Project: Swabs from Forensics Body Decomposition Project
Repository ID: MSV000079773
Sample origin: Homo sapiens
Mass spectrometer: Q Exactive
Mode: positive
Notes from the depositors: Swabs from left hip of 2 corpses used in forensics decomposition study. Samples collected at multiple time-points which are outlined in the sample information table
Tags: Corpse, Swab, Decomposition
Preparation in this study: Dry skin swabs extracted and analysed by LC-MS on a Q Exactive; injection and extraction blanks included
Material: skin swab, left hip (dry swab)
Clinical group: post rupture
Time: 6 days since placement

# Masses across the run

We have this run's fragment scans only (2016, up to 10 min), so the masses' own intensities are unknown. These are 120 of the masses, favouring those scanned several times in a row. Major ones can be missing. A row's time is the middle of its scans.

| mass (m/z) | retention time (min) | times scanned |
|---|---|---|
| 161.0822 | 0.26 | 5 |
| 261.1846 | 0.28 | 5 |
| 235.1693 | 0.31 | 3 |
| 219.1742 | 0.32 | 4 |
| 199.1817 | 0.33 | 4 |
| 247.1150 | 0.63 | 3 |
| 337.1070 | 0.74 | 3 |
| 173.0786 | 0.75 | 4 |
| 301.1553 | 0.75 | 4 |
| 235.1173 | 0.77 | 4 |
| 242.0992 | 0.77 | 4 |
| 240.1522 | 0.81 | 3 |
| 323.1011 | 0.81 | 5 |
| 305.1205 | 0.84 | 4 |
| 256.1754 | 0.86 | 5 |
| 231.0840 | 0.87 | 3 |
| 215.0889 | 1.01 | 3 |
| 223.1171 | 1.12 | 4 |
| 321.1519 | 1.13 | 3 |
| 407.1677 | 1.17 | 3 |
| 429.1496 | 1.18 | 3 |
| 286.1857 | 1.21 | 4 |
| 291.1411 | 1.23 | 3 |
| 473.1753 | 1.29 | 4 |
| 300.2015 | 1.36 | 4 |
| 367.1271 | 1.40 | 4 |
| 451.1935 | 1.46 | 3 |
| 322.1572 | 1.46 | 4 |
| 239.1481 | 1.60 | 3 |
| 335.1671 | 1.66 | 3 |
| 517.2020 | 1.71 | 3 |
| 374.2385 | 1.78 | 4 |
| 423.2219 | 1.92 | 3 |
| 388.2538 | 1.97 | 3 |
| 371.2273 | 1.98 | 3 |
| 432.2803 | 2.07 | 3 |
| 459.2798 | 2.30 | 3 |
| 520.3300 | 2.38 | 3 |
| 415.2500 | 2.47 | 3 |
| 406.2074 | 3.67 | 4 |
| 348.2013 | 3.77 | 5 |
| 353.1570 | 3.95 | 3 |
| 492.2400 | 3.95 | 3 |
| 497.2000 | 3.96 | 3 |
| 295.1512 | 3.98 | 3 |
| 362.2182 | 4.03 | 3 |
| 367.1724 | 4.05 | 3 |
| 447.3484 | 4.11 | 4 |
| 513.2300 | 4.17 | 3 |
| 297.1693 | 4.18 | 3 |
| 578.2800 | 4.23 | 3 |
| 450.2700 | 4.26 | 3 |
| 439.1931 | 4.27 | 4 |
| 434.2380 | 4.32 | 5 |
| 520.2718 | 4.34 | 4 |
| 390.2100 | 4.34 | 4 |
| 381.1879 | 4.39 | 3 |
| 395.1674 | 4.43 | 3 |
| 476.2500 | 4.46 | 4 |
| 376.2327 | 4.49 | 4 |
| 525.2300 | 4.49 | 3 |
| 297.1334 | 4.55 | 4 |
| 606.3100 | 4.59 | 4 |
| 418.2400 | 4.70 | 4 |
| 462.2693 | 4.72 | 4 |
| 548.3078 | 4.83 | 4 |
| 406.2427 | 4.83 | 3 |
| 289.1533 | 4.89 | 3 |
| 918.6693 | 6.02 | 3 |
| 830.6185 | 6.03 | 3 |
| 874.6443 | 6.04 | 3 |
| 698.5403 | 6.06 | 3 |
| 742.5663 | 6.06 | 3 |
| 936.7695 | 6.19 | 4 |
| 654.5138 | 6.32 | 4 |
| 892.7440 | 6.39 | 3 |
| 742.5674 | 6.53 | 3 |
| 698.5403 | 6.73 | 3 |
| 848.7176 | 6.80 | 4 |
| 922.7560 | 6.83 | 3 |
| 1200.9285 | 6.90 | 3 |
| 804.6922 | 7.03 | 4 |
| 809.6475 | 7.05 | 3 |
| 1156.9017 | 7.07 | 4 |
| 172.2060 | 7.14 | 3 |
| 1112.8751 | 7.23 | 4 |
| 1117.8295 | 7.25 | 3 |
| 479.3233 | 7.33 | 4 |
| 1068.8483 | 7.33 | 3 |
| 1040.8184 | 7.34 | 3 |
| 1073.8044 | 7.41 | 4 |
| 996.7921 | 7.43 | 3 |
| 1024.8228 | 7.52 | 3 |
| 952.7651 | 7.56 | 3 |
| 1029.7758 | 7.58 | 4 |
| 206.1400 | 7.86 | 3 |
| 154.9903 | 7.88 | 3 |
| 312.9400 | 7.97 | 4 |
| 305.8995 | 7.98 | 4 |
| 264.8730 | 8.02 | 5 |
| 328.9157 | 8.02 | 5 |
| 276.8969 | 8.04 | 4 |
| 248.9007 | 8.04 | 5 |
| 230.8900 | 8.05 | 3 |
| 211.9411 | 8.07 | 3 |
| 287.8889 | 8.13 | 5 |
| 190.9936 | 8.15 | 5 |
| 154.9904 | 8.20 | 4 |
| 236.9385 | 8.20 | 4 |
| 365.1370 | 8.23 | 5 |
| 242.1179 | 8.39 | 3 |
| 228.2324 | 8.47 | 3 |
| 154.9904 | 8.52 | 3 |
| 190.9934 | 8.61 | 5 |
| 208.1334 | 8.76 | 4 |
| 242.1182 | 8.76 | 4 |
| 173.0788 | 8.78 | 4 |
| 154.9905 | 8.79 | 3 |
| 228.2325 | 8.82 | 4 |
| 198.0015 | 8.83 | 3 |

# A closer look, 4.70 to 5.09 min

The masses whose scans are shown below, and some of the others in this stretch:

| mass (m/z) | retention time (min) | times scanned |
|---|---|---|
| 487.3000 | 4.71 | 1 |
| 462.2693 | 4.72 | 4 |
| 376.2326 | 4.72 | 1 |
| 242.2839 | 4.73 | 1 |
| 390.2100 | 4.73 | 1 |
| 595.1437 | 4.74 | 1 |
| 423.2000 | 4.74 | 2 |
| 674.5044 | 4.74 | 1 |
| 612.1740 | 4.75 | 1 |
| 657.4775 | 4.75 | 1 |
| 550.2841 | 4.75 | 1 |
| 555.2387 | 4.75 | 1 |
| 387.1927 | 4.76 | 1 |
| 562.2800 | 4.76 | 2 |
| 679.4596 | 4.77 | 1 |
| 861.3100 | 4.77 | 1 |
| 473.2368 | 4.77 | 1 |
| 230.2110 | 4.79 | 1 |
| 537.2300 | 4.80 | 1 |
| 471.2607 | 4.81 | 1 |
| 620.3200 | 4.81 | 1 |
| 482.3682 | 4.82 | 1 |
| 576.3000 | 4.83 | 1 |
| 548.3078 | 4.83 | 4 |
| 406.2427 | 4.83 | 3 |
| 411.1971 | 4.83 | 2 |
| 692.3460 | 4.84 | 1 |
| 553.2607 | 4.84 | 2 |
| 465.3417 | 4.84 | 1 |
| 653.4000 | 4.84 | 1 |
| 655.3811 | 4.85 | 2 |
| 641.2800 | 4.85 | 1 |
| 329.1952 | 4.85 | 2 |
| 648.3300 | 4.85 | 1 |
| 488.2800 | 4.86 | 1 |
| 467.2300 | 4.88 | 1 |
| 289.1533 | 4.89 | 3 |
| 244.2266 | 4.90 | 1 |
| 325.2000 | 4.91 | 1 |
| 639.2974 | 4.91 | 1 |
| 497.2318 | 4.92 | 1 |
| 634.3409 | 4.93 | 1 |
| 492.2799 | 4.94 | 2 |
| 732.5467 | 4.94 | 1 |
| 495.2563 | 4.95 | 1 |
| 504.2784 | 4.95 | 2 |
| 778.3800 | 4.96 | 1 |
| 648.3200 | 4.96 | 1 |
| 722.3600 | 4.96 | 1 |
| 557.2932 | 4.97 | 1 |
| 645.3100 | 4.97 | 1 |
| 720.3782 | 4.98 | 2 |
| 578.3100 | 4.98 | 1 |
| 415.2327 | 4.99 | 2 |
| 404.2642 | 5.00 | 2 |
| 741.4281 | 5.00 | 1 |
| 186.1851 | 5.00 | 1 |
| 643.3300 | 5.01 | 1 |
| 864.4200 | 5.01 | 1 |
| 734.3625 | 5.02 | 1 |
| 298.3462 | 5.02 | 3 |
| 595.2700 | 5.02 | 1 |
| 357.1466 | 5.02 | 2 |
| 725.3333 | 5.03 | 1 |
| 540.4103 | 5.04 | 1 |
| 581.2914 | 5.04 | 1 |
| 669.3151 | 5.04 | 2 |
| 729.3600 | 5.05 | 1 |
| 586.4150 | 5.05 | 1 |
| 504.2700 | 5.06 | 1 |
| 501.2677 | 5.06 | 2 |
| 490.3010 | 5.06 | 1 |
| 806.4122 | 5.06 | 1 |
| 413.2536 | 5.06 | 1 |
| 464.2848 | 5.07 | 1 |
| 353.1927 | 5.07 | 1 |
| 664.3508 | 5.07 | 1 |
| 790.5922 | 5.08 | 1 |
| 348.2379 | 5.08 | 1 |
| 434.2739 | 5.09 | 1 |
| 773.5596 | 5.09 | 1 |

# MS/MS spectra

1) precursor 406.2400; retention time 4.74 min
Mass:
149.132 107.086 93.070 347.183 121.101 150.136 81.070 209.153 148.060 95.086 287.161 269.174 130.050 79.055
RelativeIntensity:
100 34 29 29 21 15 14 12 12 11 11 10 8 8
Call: C19H36NO8+; most likely C19H32O8 as [M+NH4]+. No structure assigned.
Peak assignments: 269.174 C15H25O4+; 209.153 C13H21O2+; 149.132 C11H17+; 121.101 C9H13+; 107.086 C8H11+; 95.086 C7H11+; 93.070 C7H9+; 81.070 C6H9+; 79.055 C6H7+

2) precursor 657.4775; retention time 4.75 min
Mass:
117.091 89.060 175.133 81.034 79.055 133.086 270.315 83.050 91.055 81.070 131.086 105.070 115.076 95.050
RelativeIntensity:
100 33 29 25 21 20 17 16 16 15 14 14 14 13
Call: Likely PPG (11), CC(O)COC(C)COC(C)COC(C)COC(C)COC(C)COC(C)COC(C)COC(C)COC(C)COC(C)CO (C33H68O12, [M+H]+).
Peak assignments: 175.133 C9H19O3+; 131.086 C10H11+; 117.091 C6H13O2+; 115.076 C6H11O2+; 105.070 C8H9+; 95.050 C6H7O+; 91.055 C7H7+; 89.060 C4H9O2+ from *COC(C)CO; 83.050 C5H7O+; 81.070 C6H9+; 81.034 C5H5O+; 79.055 C6H7+
Candidates for C33H68O12 [M+H]+, with the chance of each: PPG (11), CC(O)COC(C)COC(C)COC(C)COC(C)COC(C)COC(C)COC(C)COC(C)COC(C)COC(C)CO 0.77; other 0.23

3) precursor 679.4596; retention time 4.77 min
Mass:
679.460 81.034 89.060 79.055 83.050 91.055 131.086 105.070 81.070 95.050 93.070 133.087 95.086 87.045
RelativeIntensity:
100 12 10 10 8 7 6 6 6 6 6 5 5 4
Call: Comes out with scan 2, and the two masses fit one molecule, C33H68O12, as [M+H]+ there and [M+Na]+ here. [M+Na]+ of C33H68O12; best candidate, uncertain: PPG (11), CC(O)COC(C)COC(C)COC(C)COC(C)COC(C)COC(C)COC(C)COC(C)COC(C)COC(C)CO. Another ion of the same compound would help confirm this.
Peak assignments: 679.460 C33H68NaO12+ precursor; 131.086 C10H11+; 105.070 C8H9+; 95.086 C7H11+; 95.050 C6H7O+; 93.070 C7H9+; 91.055 C7H7+; 89.060 C4H9O2+; 87.045 C4H7O2+; 83.050 C5H7O+; 81.070 C6H9+; 81.034 C5H5O+; 79.055 C6H7+

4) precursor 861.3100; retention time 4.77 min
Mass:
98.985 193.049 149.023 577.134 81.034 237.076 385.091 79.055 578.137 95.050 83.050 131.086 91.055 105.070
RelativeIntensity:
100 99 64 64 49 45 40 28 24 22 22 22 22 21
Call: Low-mass fragments fit 131.086 C10H11+, 105.070 C8H9+, 91.055 C7H7+, 79.055 C6H7+. Often a marker: 91.055 (benzyl or tropylium); isomers are possible. Formula: undetermined. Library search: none.

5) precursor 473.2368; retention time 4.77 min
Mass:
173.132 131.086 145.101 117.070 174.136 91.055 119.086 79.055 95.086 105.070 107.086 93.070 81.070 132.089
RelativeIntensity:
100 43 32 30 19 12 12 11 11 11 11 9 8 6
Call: The ion is C23H37O10+.
Peak assignments: 173.132 C13H17+; 145.101 C11H13+; 131.086 C10H11+; 119.086 C9H11+; 117.070 C9H9+; 107.086 C8H11+; 105.070 C8H9+; 95.086 C7H11+; 93.070 C7H9+; 91.055 C7H7+; 81.070 C6H9+; 79.055 C6H7+

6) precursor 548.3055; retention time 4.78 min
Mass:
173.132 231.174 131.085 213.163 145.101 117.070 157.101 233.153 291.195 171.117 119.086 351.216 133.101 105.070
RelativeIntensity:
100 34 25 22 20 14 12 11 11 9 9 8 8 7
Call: C26H46NO11+; most likely C26H42O11 as [M+NH4]+. No structure assigned.
Peak assignments: 351.216 C20H31O5+; 291.195 C18H27O3+; 233.153 C15H21O2+; 231.174 C16H23O+; 213.163 C16H21+; 173.132 C13H17+; 171.117 C13H15+; 157.101 C12H13+; 145.101 C11H13+; 131.085 C10H11+; 119.086 C9H11+; 117.070 C9H9+; 105.070 C8H9+

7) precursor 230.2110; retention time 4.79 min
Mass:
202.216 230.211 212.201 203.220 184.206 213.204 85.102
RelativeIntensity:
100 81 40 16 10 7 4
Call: C13H28NO2+; most likely C13H27NO2 as [M+H]+. No structure assigned.
Peak assignments: 230.211 C13H28NO2+ precursor; 212.201 C13H26NO+ (loss of H2O); 202.216 C12H28NO+ (loss of CO); 184.206 C12H26N+ (loss of CH2O2)

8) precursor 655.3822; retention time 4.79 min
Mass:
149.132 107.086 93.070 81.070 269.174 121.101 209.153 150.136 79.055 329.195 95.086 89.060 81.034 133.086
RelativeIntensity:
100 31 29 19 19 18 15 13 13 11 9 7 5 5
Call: Low-mass fragments fit 149.132 C11H17+, 121.101 C9H13+, 107.086 C8H11+, 95.086 C7H11+, 93.070 C7H9+, 89.060 C4H9O2+, 81.070 C6H9+, 79.055 C6H7+. Ranked ion formulas (unconfirmed): C38H55O9+, score 0.24. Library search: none.

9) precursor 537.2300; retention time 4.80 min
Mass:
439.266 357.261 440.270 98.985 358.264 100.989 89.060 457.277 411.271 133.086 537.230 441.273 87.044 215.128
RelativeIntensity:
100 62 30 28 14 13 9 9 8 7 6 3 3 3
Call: C22H42NaO11S+; most likely C22H42O11S as [M+Na]+. No structure assigned.
Peak assignments: 537.230 C22H42NaO11S+ precursor; 457.277 C22H42NaO8+ (loss of SO3); 439.266 C22H40NaO7+ (loss of H2O4S); 411.271 C21H40NaO6+; 357.261 C18H38NaO5+; 89.060 C4H9O2+
Candidates for C22H42O11S [M+Na]+, with the chance of each: CCCCCCCCCCOCCOCCOCCOCCOC(=O)CC(C(=O)O)S(=O)(=O)O (in silico) 0.10; CCCCCCCCCCOCCOCCOCCOCCOC(=O)C(CC(=O)O)S(=O)(=O)O (in silico) 0.06; O=C(CC(C(=O)O)S(=O)(=O)O)OCCCCCCCCCCCCOCCOCCOCCO 0.04; other 0.80

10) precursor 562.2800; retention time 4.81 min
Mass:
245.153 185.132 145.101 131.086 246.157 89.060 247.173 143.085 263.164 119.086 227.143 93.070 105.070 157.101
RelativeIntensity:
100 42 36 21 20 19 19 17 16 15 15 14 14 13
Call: Low-mass fragments fit 143.085 C11H11+, 131.086 C10H11+, 119.086 C9H11+, 105.070 C8H9+, 93.070 C7H9+, 89.060 C4H9O2+. Often a marker: 89.060 (polyethylene glycol unit); isomers are possible. Formula: undetermined. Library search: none.

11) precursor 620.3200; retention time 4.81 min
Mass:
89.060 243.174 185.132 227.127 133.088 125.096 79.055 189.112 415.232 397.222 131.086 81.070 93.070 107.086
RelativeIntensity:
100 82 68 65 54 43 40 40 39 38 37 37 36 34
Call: Low-mass fragments fit 131.086 C10H11+, 107.086 C8H11+, 93.070 C7H9+, 89.060 C4H9O2+, 81.070 C6H9+, 79.055 C6H7+. Often a marker: 89.060 (polyethylene glycol unit); isomers are possible. Ranked ion formulas (unconfirmed): C29H51NO11P+, score 0.21; C36H46NO8+, score 0.09. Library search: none.

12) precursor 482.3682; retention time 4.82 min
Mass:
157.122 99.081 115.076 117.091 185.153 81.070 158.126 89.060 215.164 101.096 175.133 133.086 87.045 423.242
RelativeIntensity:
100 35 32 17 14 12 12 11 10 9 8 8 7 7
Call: C24H52NO8+; most likely C24H48O8 as [M+NH4]+. No structure assigned.
Peak assignments: 215.164 C12H23O3+; 185.153 C11H21O2+; 175.133 C9H19O3+; 157.122 C9H17O2+; 117.091 C6H13O2+; 115.076 C6H11O2+; 101.096 C6H13O+; 99.081 C6H11O+; 89.060 C4H9O2+; 87.045 C4H7O2+; 81.070 C6H9+

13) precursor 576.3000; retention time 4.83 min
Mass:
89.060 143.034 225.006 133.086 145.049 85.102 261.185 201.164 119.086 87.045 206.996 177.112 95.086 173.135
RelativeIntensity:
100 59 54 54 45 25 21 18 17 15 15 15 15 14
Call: Low-mass fragments fit 119.086 C9H11+, 95.086 C7H11+, 89.060 C4H9O2+, 87.045 C4H7O2+, 85.102 C6H13+. Often a marker: 89.060 (polyethylene glycol unit); isomers are possible. Ranked ion formulas (unconfirmed): C31H46NO7S+, score 0.11. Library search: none.

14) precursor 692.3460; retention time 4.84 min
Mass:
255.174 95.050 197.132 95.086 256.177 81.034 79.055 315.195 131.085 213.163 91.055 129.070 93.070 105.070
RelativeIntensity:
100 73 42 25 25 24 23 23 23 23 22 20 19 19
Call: Low-mass fragments fit 131.085 C10H11+, 129.070 C10H9+, 105.070 C8H9+, 95.086 C7H11+, 93.070 C7H9+, 91.055 C7H7+, 79.055 C6H7+. Often a marker: 91.055 (benzyl or tropylium); isomers are possible. Formula: undetermined. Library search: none.

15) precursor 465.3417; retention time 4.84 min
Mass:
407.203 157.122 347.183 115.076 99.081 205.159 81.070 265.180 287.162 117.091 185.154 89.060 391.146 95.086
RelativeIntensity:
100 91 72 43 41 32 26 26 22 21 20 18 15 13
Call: Elutes with scan 12, and the two masses fit one molecule, C24H48O8, as [M+NH4]+ there and [M+H]+ here. That would make the ion C24H49O8+.
Peak assignments: 205.159 C14H21O+; 185.154 C11H21O2+; 157.122 C9H17O2+; 117.091 C6H13O2+; 115.076 C6H11O2+; 99.081 C6H11O+; 95.086 C7H11+; 89.060 C4H9O2+; 81.070 C6H9+

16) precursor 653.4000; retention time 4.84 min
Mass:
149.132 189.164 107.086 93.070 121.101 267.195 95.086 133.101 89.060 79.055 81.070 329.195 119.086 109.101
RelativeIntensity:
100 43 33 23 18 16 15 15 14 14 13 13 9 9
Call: Low-mass fragments fit 121.101 C9H13+, 119.086 C9H11+, 109.101 C8H13+, 107.086 C8H11+, 95.086 C7H11+, 93.070 C7H9+, 89.060 C4H9O2+, 81.070 C6H9+, 79.055 C6H7+. Formula: undetermined. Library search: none.

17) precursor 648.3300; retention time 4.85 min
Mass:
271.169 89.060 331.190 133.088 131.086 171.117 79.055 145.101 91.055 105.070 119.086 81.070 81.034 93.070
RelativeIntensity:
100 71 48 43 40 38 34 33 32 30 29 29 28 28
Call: Low-mass fragments fit 131.086 C10H11+, 119.086 C9H11+, 105.070 C8H9+, 93.070 C7H9+, 91.055 C7H7+, 89.060 C4H9O2+, 81.070 C6H9+, 79.055 C6H7+. Often a marker: 91.055 (benzyl or tropylium), 89.060 (polyethylene glycol unit); isomers are possible. Formula: undetermined. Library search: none.

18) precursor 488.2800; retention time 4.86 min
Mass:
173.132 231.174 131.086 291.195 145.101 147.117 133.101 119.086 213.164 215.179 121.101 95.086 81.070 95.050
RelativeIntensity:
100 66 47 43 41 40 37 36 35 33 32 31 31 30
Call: Low-mass fragments fit 131.086 C10H11+, 121.101 C9H13+, 119.086 C9H11+, 95.086 C7H11+, 81.070 C6H9+. Ranked ion formulas (unconfirmed): C31H38NO4+, score 0.37. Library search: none.

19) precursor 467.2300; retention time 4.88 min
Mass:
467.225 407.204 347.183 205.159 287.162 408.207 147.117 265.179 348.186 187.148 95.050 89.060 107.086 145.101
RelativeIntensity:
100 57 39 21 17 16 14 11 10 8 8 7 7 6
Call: Low-mass fragments fit 147.117 C11H15+, 145.101 C11H13+, 107.086 C8H11+, 89.060 C4H9O2+. Formula: undetermined. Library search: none.

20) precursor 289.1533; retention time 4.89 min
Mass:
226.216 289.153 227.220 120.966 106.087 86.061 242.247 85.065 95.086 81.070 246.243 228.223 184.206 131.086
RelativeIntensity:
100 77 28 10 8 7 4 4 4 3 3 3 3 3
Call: Low-mass fragments fit 106.087 C4H12NO2+, 86.061 C4H8NO+. Formula: undetermined. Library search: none.

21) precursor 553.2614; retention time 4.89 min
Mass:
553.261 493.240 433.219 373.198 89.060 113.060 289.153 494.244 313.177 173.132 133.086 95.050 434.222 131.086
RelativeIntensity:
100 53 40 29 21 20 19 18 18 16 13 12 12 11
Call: Elutes with scan 6, and the two masses fit one molecule, C26H42O11, as [M+NH4]+ there and [M+Na]+ here. That would make the ion C26H42NaO11+.
Peak assignments: 553.261 C26H42NaO11+ precursor; 493.240 C24H38NaO9+ (loss of C2H4O2); 433.219 C22H34NaO7+; 373.198 C20H30NaO5+; 313.177 C18H26NaO3+; 173.132 C13H17+; 131.086 C10H11+; 113.060 C6H9O2+; 95.050 C6H7O+; 89.060 C4H9O2+

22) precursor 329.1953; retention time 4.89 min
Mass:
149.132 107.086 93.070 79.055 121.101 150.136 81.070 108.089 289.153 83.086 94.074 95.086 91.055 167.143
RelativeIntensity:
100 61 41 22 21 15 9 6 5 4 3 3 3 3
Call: C17H29O6+; most likely C17H28O6 as [M+H]+. No structure assigned.
Peak assignments: 149.132 C11H17+; 121.101 C9H13+; 107.086 C8H11+; 93.070 C7H9+; 83.086 C6H11+; 81.070 C6H9+; 79.055 C6H7+

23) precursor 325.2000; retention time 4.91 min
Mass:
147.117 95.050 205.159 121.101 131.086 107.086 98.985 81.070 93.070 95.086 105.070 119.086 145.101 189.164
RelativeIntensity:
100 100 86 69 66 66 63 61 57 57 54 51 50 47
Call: Ranked ion formulas (unconfirmed): C18H29O5+, score 0.54. If C18H29O5+: fragment formulas: 205.159 C14H21O+, 189.164 C14H21+, 147.117 C11H15+, 145.101 C11H13+, 131.086 C10H11+, 121.101 C9H13+, 119.086 C9H11+, 107.086 C8H11+, 105.070 C8H9+, 95.086 C7H11+, 95.050 C6H7O+, 93.070 C7H9+, 81.070 C6H9+. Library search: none.

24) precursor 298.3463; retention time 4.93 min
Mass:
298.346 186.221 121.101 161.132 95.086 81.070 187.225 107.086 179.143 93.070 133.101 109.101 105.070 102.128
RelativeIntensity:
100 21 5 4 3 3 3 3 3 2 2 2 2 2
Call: The ion is C20H44N+.

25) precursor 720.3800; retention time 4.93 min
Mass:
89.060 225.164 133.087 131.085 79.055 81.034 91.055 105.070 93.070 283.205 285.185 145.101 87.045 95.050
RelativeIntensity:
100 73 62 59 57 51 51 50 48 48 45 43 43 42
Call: Low-mass fragments fit 145.101 C11H13+, 131.085 C10H11+, 105.070 C8H9+, 93.070 C7H9+, 91.055 C7H7+, 89.060 C4H9O2+, 87.045 C4H7O2+, 79.055 C6H7+. Often a marker: 91.055 (benzyl or tropylium), 89.060 (polyethylene glycol unit); isomers are possible. Ranked ion formulas (unconfirmed): C34H58NO15+, score 0.29. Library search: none.

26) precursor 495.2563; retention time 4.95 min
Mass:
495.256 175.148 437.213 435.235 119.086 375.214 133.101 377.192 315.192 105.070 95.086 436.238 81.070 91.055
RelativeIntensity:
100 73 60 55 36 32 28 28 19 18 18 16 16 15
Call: C24H40NaO9+; most likely C24H40O9 as [M+Na]+. No structure assigned. This scan alone may not settle the call.
Peak assignments: 495.256 C24H40NaO9+ precursor; 437.213 C21H34NaO8+ (loss of C3H6O); 435.235 C22H36NaO7+ (loss of C2H4O2); 377.192 C19H30NaO6+; 375.214 C20H32NaO5+; 315.192 C18H28NaO3+; 175.148 C13H19+; 119.086 C9H11+; 105.070 C8H9+; 95.086 C7H11+; 91.055 C7H7+; 81.070 C6H9+

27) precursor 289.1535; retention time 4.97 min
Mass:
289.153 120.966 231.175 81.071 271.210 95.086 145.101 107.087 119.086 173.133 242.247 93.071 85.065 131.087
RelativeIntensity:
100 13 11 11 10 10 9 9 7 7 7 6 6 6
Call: Low-mass fragments fit 173.133 C13H17+, 145.101 C11H13+, 119.086 C9H11+, 95.086 C7H11+, 93.071 C7H9+, 81.071 C6H9+. Formula: undetermined. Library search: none.

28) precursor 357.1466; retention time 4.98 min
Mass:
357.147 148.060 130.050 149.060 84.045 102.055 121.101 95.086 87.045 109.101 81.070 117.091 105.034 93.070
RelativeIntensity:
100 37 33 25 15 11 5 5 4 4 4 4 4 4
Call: Low-mass fragments fit 130.050 C5H8NO3+, 121.101 C9H13+, 109.101 C8H13+, 102.055 C4H8NO2+, 95.086 C7H11+, 93.070 C7H9+, 87.045 C4H7O2+, 84.045 C4H6NO+, 81.070 C6H9+. Often a marker: 84.045 (glutamate or glutamine fragment); isomers are possible. Ranked ion formulas (unconfirmed): C16H25N2O5S+, score 0.10. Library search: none.

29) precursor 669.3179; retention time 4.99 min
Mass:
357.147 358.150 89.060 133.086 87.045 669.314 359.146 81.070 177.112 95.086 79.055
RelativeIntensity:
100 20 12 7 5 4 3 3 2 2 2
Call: Low-mass fragments fit 89.060 C4H9O2+. Ranked ion formulas (unconfirmed): C37H50O9P+, score 0.26. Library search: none.

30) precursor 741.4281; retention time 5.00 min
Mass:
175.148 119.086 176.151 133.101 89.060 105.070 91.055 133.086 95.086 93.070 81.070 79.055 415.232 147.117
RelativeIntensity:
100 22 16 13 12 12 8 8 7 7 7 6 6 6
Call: Low-mass fragments fit 147.117 C11H15+, 119.086 C9H11+, 105.070 C8H9+, 95.086 C7H11+, 93.070 C7H9+, 91.055 C7H7+, 89.060 C4H9O2+, 81.070 C6H9+, 79.055 C6H7+. Ranked ion formulas (unconfirmed): C35H65O16+, score 0.36. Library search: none.

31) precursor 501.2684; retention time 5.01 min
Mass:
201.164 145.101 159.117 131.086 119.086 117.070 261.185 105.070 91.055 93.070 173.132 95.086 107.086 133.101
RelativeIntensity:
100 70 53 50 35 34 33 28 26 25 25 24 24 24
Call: C25H41O10+; most likely C25H40O10 as [M+H]+. No structure assigned.
Peak assignments: 261.185 C17H25O2+; 201.164 C15H21+; 173.132 C13H17+; 159.117 C12H15+; 145.101 C11H13+; 131.086 C10H11+; 119.086 C9H11+; 117.070 C9H9+; 107.086 C8H11+; 105.070 C8H9+; 95.086 C7H11+; 93.070 C7H9+; 91.055 C7H7+

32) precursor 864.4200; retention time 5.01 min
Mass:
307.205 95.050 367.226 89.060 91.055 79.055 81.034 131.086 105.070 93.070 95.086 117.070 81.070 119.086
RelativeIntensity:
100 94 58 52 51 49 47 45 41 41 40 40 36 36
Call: Low-mass fragments fit 131.086 C10H11+, 119.086 C9H11+, 117.070 C9H9+, 105.070 C8H9+, 95.086 C7H11+, 93.070 C7H9+, 91.055 C7H7+, 89.060 C4H9O2+, 81.070 C6H9+, 79.055 C6H7+. Often a marker: 91.055 (benzyl or tropylium), 89.060 (polyethylene glycol unit); isomers are possible. Formula: undetermined. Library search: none.

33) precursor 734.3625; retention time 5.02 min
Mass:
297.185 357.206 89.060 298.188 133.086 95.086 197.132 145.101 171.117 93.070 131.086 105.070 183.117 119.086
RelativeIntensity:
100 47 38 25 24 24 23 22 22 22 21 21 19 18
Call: Low-mass fragments fit 131.086 C10H11+, 119.086 C9H11+, 105.070 C8H9+, 95.086 C7H11+, 93.070 C7H9+, 89.060 C4H9O2+. Often a marker: 89.060 (polyethylene glycol unit); isomers are possible. Ranked ion formulas (unconfirmed): C34H56NO16+, score 0.20. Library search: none.

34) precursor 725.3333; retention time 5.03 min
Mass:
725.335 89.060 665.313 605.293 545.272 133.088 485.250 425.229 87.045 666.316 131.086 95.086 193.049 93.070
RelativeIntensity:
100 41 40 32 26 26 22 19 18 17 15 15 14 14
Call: Ion formula probably C43H49O10+.
Peak assignments: 725.335 C43H49O10+ precursor; 665.313 C41H45O8+ (loss of C2H4O2); 605.293 C39H41O6+; 545.272 C37H37O4+; 485.250 C35H33O2+; 425.229 C33H29+; 193.049 C10H9O4+; 131.086 C10H11+; 95.086 C7H11+; 93.070 C7H9+; 87.045 C4H7O2+

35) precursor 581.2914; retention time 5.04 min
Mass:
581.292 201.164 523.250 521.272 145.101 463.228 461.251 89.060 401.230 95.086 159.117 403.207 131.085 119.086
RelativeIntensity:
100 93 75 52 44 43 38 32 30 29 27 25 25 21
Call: Mass differences fit C2H4O2 to 521.272, C6H12O6 to 401.230. Low-mass fragments fit 131.085 C10H11+, 119.086 C9H11+, 95.086 C7H11+, 89.060 C4H9O2+. Often a marker: 89.060 (polyethylene glycol unit); isomers are possible. Formula: undetermined. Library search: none.

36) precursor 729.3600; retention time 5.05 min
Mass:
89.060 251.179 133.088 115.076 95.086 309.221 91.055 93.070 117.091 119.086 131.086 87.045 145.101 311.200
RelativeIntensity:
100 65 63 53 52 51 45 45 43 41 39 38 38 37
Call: Low-mass fragments fit 145.101 C11H13+, 131.086 C10H11+, 119.086 C9H11+, 95.086 C7H11+, 93.070 C7H9+, 91.055 C7H7+, 89.060 C4H9O2+, 87.045 C4H7O2+. Often a marker: 91.055 (benzyl or tropylium), 89.060 (polyethylene glycol unit); isomers are possible. Formula: undetermined. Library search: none.

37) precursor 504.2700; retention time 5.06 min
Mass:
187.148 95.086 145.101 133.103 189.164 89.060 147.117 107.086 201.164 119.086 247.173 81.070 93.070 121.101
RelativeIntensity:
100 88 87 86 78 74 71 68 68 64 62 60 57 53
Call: Low-mass fragments fit 147.117 C11H15+, 145.101 C11H13+, 121.101 C9H13+, 119.086 C9H11+, 107.086 C8H11+, 95.086 C7H11+, 93.070 C7H9+, 89.060 C4H9O2+, 81.070 C6H9+. Often a marker: 89.060 (polyethylene glycol unit); isomers are possible. Formula: undetermined. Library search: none.

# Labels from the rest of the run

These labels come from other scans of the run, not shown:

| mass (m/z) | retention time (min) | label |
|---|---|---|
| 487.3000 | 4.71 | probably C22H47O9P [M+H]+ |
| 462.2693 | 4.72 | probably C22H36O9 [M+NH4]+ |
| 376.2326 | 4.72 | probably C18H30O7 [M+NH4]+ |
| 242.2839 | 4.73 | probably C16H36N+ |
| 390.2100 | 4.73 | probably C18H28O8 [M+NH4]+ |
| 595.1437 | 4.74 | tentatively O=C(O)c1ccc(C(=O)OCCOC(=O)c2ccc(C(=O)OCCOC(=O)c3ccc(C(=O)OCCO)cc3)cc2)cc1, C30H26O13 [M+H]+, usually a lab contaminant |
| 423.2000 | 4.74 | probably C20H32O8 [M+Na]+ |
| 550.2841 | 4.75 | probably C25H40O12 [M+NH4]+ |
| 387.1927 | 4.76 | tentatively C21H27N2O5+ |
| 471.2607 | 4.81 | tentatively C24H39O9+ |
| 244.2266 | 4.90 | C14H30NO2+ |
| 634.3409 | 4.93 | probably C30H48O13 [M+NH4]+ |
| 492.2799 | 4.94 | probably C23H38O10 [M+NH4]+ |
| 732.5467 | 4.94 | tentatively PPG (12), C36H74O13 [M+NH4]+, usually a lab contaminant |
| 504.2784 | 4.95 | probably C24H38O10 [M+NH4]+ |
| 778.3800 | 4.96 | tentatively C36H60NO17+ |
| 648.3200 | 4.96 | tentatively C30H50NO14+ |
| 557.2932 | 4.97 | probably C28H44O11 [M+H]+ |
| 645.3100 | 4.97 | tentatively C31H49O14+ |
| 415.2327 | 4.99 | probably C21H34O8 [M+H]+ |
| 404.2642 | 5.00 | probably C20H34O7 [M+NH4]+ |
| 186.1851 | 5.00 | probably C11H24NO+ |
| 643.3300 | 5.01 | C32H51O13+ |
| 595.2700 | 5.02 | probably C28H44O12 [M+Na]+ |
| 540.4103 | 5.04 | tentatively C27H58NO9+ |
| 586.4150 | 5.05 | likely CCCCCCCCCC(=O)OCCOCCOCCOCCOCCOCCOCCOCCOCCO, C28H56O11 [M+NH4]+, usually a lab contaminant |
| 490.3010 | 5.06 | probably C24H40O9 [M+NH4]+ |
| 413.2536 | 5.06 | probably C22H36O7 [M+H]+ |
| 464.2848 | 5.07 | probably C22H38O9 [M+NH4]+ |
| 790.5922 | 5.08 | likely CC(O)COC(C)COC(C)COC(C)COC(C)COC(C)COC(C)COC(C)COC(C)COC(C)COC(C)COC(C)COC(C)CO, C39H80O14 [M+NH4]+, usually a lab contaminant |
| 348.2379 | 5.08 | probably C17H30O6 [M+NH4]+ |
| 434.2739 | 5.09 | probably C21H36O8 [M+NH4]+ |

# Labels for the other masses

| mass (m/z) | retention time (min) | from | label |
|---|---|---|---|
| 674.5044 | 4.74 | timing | probably [M+NH4]+ of the molecule that gives 657.4775 (likely PPG (11)), usually a lab contaminant |
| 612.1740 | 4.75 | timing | probably [M+NH4]+ of the molecule that gives 595.1437 (C30H26O13), usually a lab contaminant |
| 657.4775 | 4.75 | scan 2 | likely PPG (11), C33H68O12 [M+H]+, usually a lab contaminant |
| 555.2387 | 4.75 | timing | probably [M+Na]+ of the molecule that gives 550.2841 (C25H40O12) |
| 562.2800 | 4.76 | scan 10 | unknown |
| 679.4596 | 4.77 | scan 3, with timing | probably [M+Na]+ of the molecule that gives 657.4775 (likely PPG (11)), usually a lab contaminant |
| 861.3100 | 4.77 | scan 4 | unknown |
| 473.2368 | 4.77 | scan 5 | C23H37O10+ |
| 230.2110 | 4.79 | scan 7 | probably C13H27NO2 [M+H]+ |
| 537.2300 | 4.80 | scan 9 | probably C22H42O11S [M+Na]+ |
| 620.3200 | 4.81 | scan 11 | unknown |
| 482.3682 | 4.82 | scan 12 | probably C24H48O8 [M+NH4]+ |
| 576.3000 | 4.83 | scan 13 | unknown |
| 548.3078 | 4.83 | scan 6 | probably C26H42O11 [M+NH4]+ |
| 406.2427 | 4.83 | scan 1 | probably C19H32O8 [M+NH4]+ |
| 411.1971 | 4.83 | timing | probably [M+Na]+ of the molecule that gives 406.2427 (C19H32O8) |
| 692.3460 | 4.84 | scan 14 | unknown |
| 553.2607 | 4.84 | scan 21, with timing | probably [M+Na]+ of the molecule that gives 548.3078 (C26H42O11) |
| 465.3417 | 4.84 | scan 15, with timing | probably [M+H]+ of the molecule that gives 482.3682 (C24H48O8) |
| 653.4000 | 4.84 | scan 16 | unknown |
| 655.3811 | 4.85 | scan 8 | unknown |
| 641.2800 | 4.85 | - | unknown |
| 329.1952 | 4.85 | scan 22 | probably C17H28O6 [M+H]+ |
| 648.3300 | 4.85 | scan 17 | unknown |
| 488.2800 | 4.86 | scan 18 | unknown |
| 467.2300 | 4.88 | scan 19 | unknown |
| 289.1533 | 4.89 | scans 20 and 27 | unknown |
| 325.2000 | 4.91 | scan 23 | unknown |
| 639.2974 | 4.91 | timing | probably [M+Na]+ of the molecule that gives 634.3409 (C30H48O13) |
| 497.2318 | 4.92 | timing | probably [M+Na]+ of the molecule that gives 492.2799 (C23H38O10) |
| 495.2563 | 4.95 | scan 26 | probably C24H40O9 [M+Na]+ |
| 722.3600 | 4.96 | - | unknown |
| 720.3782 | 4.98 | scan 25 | unknown |
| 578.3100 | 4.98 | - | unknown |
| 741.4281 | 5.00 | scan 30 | unknown |
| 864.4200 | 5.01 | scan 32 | unknown |
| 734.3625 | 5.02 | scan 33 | unknown |
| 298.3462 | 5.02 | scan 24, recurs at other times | probably C20H44N+ (perhaps background, or a peak's tail) |
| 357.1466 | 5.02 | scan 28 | unknown |
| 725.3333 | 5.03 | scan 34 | tentatively C43H49O10+ |
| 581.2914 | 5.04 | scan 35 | unknown |
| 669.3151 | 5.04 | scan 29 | unknown |
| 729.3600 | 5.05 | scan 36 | unknown |
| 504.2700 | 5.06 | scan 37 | unknown |
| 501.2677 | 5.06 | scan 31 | probably C25H40O10 [M+H]+ |
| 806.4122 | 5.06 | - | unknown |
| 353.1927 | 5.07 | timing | probably [M+Na]+ of the molecule that gives 348.2379 (C17H30O6) |
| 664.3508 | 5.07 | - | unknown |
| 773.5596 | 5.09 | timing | probably [M+H]+ of the molecule that gives 790.5922 (C39H80O14), usually a lab contaminant |

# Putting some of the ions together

- At 4.74 min, 2 masses probably come from one molecule, tentatively O=C(O)c1ccc(C(=O)OCCOC(=O)c2ccc(C(=O)OCCOC(=O)c3ccc(C(=O)OCCO)cc3)cc2)cc1 (C30H26O13), usually a lab contaminant: 595.1437 [M+H]+ and 612.1740 [M+NH4]+.
- At 4.75 min, 3 masses probably come from one molecule, likely PPG (11) (C33H68O12), usually a lab contaminant: 657.4775 [M+H]+, 679.4596 [M+Na]+ and 674.5044 [M+NH4]+.
- At 4.75 min, 2 masses probably come from one molecule, C25H40O12: 550.2841 [M+NH4]+ and 555.2387 [M+Na]+.
- At 4.82 min, 2 masses probably come from one molecule, C24H48O8: 482.3682 [M+NH4]+ and 465.3417 [M+H]+.
- At 4.83 min, 2 masses probably come from one molecule, C26H42O11: 548.3078 [M+NH4]+ and 553.2607 [M+Na]+.
- At 4.83 min, 2 masses probably come from one molecule, C19H32O8: 406.2427 [M+NH4]+ and 411.1971 [M+Na]+.
- At 4.93 min, 2 masses probably come from one molecule, C30H48O13: 634.3409 [M+NH4]+ and 639.2974 [M+Na]+.
- At 4.94 min, 2 masses probably come from one molecule, C23H38O10: 492.2799 [M+NH4]+ and 497.2318 [M+Na]+.
- At 5.08 min, 2 masses probably come from one molecule, likely CC(O)COC(C)COC(C)COC(C)COC(C)COC(C)COC(C)COC(C)COC(C)COC(C)COC(C)COC(C)COC(C)CO (C39H80O14), usually a lab contaminant: 790.5922 [M+NH4]+ and 773.5596 [M+H]+.
- At 5.08 min, 2 masses probably come from one molecule, C17H30O6: 348.2379 [M+NH4]+ and 353.1927 [M+Na]+.